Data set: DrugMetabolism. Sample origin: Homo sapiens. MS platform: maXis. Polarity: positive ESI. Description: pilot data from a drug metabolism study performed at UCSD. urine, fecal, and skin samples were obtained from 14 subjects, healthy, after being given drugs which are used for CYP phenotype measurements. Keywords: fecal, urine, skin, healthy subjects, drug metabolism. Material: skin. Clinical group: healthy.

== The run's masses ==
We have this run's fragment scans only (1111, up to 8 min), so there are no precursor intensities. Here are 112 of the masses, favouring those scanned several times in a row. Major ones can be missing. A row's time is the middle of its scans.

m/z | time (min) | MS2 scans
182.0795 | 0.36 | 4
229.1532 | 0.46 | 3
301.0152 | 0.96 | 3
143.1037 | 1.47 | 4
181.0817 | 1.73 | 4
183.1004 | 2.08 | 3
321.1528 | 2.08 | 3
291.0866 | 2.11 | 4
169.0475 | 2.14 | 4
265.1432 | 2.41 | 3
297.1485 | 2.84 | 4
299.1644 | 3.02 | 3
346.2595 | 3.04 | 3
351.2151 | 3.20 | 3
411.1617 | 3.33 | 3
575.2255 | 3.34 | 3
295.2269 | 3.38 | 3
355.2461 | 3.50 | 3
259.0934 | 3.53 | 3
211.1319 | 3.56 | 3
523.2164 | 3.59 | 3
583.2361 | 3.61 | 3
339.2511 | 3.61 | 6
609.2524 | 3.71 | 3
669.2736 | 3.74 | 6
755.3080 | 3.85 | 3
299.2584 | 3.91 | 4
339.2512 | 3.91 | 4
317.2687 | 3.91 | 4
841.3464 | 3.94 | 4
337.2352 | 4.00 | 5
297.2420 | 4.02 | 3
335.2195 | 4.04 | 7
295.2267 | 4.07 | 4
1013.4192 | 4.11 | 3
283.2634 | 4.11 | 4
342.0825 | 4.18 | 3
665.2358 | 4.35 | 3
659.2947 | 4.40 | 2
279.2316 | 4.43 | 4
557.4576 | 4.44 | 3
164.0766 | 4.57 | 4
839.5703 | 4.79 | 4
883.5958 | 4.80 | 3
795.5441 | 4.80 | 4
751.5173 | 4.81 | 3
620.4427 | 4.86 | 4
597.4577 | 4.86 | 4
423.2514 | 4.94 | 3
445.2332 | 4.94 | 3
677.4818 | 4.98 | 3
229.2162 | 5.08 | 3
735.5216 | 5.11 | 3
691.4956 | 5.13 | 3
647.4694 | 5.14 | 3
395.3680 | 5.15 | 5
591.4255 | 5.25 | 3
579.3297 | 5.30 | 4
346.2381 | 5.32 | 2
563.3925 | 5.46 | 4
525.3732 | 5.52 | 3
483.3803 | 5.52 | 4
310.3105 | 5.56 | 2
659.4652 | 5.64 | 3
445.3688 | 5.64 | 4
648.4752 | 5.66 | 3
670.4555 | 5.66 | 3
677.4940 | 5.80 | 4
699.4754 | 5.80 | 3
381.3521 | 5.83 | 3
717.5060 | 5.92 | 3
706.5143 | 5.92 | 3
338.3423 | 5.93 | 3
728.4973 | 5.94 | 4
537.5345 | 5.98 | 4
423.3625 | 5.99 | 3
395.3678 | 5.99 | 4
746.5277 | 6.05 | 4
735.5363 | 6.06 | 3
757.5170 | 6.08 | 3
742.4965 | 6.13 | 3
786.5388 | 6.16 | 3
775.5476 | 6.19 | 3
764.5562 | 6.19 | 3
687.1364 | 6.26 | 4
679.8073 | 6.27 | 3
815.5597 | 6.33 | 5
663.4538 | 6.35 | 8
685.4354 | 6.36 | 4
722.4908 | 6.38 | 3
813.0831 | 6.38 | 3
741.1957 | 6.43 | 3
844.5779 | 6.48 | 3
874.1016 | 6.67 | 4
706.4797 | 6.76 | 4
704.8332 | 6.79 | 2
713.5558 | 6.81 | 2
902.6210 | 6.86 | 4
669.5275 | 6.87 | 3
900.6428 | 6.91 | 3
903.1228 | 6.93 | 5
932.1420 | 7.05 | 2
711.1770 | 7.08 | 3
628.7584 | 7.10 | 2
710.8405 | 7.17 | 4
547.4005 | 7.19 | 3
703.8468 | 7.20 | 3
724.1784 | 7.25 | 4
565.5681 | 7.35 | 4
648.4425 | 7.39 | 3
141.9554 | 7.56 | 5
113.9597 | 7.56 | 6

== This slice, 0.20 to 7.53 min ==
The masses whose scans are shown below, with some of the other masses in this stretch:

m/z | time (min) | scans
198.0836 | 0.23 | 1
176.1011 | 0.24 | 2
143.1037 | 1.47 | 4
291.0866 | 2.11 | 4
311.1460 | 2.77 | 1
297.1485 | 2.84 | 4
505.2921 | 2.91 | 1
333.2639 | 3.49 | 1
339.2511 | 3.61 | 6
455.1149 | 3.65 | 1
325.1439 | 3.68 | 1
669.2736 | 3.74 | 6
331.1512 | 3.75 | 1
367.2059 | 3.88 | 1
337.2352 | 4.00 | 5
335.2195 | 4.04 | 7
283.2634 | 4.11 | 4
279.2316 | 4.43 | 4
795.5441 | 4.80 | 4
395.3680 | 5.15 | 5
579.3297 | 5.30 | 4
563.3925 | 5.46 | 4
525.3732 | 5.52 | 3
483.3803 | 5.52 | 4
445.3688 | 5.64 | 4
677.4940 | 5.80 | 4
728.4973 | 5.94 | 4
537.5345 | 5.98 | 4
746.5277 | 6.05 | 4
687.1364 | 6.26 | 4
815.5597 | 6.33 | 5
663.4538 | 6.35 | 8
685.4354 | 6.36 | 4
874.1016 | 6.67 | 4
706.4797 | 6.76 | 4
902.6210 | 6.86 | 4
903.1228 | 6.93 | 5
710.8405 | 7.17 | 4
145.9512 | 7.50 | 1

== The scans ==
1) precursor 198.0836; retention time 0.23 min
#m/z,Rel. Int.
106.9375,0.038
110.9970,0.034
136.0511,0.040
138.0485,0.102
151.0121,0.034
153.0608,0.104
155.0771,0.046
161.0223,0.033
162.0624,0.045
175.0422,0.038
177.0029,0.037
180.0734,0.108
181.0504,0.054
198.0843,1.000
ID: Ion formula C6H13N3NaO3+; adduct and structure open. This scan alone may not settle the call.

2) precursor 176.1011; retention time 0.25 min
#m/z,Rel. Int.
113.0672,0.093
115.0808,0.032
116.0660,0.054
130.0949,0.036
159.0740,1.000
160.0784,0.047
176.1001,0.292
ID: Likely Citrulline, NC(=O)NCCCC(N)C(=O)O (C6H13N3O3, [M+H]+). This scan alone may not settle the call.
Assigned peaks:
- 159.0740 = C6H11N2O3+ (NH3 lost)
- 176.1001 = C6H14N3O3+ precursor
Chance of each structure for C6H13N3O3 [M+H]+:
- Citrulline, NC(=O)NCCCC(N)C(=O)O: 0.82
- other: 0.18

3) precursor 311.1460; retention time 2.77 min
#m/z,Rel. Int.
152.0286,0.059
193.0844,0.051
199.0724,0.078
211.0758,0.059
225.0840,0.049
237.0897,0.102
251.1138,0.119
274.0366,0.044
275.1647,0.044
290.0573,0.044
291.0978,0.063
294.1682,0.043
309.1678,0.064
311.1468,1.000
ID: Best ion formula, uncertain: C16H23O6+. This scan alone may not settle the call.

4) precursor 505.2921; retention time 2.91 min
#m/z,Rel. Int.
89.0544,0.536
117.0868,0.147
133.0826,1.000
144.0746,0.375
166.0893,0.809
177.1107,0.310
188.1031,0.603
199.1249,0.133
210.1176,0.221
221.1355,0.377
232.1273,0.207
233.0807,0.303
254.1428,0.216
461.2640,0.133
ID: Small ions: 144.0746 C5H10N3O2+. Formula: undetermined. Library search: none.

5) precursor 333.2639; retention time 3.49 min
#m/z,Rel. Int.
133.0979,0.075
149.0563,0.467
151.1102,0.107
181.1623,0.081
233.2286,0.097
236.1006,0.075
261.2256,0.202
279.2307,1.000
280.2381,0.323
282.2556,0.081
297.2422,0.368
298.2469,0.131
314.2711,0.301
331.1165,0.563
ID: Best ion formula, uncertain: C18H37O5+.
Assigned peaks:
- 151.1102 = C10H15O+
- 279.2307 = C18H31O2+ (3 H2O lost)
- 297.2422 = C18H33O3+ (2 H2O lost)
Chance of each structure for C18H36O5 [M+H]+:
- Isophloionolic acid, O=C(O)CCCCCCCC(O)C(O)CCCCCCCCO: 0.14
- 9,10,13-trihydroxystearic acid, CCCCCC(O)CCC(O)C(O)CCCCCCCC(=O)O: 0.05
- 9,10,12-trihydroxyoctadecanoic acid, CCCCCCC(O)CC(O)C(O)CCCCCCCC(=O)O: 0.04
- other: 0.77

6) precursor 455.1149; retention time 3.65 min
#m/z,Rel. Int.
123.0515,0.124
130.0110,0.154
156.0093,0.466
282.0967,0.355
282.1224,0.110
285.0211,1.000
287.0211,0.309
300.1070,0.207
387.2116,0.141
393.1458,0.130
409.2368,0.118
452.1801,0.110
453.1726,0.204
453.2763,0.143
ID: Likely formula C19H23ClN4O5S ([M+H]+, ion C19H24ClN4O5S+). This scan alone may not settle the call.
Assigned peaks:
- 285.0211 = C10H10ClN4O2S+ (C9H14O3 lost)
Chance of each structure for C19H23ClN4O5S [M+H]+:
- O=C(O)CCCCCCCC(=O)Nc1ccc(S(=O)(=O)Nc2ccc(Cl)nn2)cc1 (in silico): 0.13
- other: 0.87

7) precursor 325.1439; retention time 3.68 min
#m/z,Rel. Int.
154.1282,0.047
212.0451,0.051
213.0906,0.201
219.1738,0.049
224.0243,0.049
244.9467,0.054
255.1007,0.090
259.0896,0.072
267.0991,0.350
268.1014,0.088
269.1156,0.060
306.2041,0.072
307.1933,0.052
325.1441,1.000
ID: Best ion formula, uncertain: C20H21O4+.

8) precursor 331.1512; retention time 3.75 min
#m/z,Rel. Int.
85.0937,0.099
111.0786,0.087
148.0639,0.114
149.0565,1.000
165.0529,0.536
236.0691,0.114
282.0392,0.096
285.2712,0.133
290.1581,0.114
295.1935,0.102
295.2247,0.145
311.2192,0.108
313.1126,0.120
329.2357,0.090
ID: Best ion formula, uncertain: C19H23O5+. This spectrum alone may not be enough to confirm it. Some main peaks are unassigned, so the spectrum may be mixed.

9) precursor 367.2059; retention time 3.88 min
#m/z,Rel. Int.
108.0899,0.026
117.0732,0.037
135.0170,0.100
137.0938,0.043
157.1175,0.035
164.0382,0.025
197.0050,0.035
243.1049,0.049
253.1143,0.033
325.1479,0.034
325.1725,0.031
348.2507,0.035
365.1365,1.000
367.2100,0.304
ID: Best ion formula, uncertain: C18H32NaO6+. This ion alone may not settle the call. Some main peaks are unassigned, so the spectrum may be mixed.

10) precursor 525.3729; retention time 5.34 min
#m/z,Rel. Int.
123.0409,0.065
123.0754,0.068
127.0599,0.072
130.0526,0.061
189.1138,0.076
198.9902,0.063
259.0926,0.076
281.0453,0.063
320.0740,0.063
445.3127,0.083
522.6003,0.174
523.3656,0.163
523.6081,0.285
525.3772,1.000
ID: Best ion formula, uncertain: C28H54NaO7+. This scan alone may not settle the call.

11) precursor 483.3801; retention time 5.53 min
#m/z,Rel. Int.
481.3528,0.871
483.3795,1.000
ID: Best ion formula, uncertain: C30H52NaO3+. This scan alone may not settle the call.

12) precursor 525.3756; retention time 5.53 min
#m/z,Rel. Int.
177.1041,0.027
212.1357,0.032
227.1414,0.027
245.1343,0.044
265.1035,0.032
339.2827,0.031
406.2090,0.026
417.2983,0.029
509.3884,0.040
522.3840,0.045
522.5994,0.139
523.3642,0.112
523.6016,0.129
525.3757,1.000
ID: Ion formula C28H54NaO7+; adduct and structure open. This scan alone may not settle the call.

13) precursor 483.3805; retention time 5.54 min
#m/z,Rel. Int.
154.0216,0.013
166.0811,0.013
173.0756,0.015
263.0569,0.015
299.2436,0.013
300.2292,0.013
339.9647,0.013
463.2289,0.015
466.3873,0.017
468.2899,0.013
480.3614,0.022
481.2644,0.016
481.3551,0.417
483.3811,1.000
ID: Ion formula C30H52NaO3+; adduct and structure open. This scan alone may not settle the call.

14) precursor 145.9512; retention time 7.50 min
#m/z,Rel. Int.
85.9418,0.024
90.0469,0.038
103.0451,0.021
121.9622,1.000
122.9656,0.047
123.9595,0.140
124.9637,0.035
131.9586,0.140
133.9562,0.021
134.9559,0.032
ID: Likely inorganic or metal-containing ion.

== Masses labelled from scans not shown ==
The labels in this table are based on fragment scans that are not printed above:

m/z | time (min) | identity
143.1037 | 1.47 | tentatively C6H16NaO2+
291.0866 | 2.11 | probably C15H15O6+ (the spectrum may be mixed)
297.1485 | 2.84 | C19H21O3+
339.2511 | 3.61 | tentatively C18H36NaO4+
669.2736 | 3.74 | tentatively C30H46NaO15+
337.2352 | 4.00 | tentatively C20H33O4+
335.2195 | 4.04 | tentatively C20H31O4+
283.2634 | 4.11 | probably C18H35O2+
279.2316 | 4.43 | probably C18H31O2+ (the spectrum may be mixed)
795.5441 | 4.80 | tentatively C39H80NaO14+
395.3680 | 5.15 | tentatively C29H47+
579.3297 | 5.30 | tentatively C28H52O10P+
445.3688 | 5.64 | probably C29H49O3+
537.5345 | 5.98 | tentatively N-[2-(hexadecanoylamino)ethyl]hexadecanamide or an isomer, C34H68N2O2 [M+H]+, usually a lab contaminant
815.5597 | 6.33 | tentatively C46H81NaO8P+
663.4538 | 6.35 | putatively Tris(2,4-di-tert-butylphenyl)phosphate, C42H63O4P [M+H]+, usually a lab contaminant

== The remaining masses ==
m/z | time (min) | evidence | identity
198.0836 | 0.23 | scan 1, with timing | probably [M+Na]+ of the molecule that gives 176.1011 (likely Citrulline)
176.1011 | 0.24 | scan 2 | likely Citrulline, C6H13N3O3 [M+H]+
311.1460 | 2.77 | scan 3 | tentatively C16H23O6+
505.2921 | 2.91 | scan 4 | no label
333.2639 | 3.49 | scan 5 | tentatively C18H37O5+
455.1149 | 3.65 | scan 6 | probably C19H23ClN4O5S [M+H]+
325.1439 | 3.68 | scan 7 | tentatively C20H21O4+
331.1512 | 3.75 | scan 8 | tentatively C19H23O5+ (the spectrum may be mixed)
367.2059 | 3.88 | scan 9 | tentatively C18H32NaO6+ (the spectrum may be mixed)
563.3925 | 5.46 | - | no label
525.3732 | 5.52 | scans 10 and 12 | tentatively C28H54NaO7+
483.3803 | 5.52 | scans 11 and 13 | tentatively C30H52NaO3+
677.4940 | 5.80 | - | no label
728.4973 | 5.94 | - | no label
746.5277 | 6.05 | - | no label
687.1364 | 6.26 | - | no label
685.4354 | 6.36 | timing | probably [M+Na]+ of the molecule that gives 663.4538 (putatively Tris(2,4-di-tert-butylphenyl)phosphate), usually a lab contaminant
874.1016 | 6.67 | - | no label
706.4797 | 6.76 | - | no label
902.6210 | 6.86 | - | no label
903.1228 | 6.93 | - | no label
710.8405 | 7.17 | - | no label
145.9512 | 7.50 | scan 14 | probably an inorganic or metal-containing ion

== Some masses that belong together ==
- At 0.24 min, 2 masses probably come from one molecule, likely Citrulline (C6H13N3O3): 176.1011 [M+H]+ and 198.0836 [M+Na]+.
- At 6.35 min, 2 masses probably come from one molecule, putatively Tris(2,4-di-tert-butylphenyl)phosphate (C42H63O4P), usually a lab contaminant: 663.4538 [M+H]+ and 685.4354 [M+Na]+.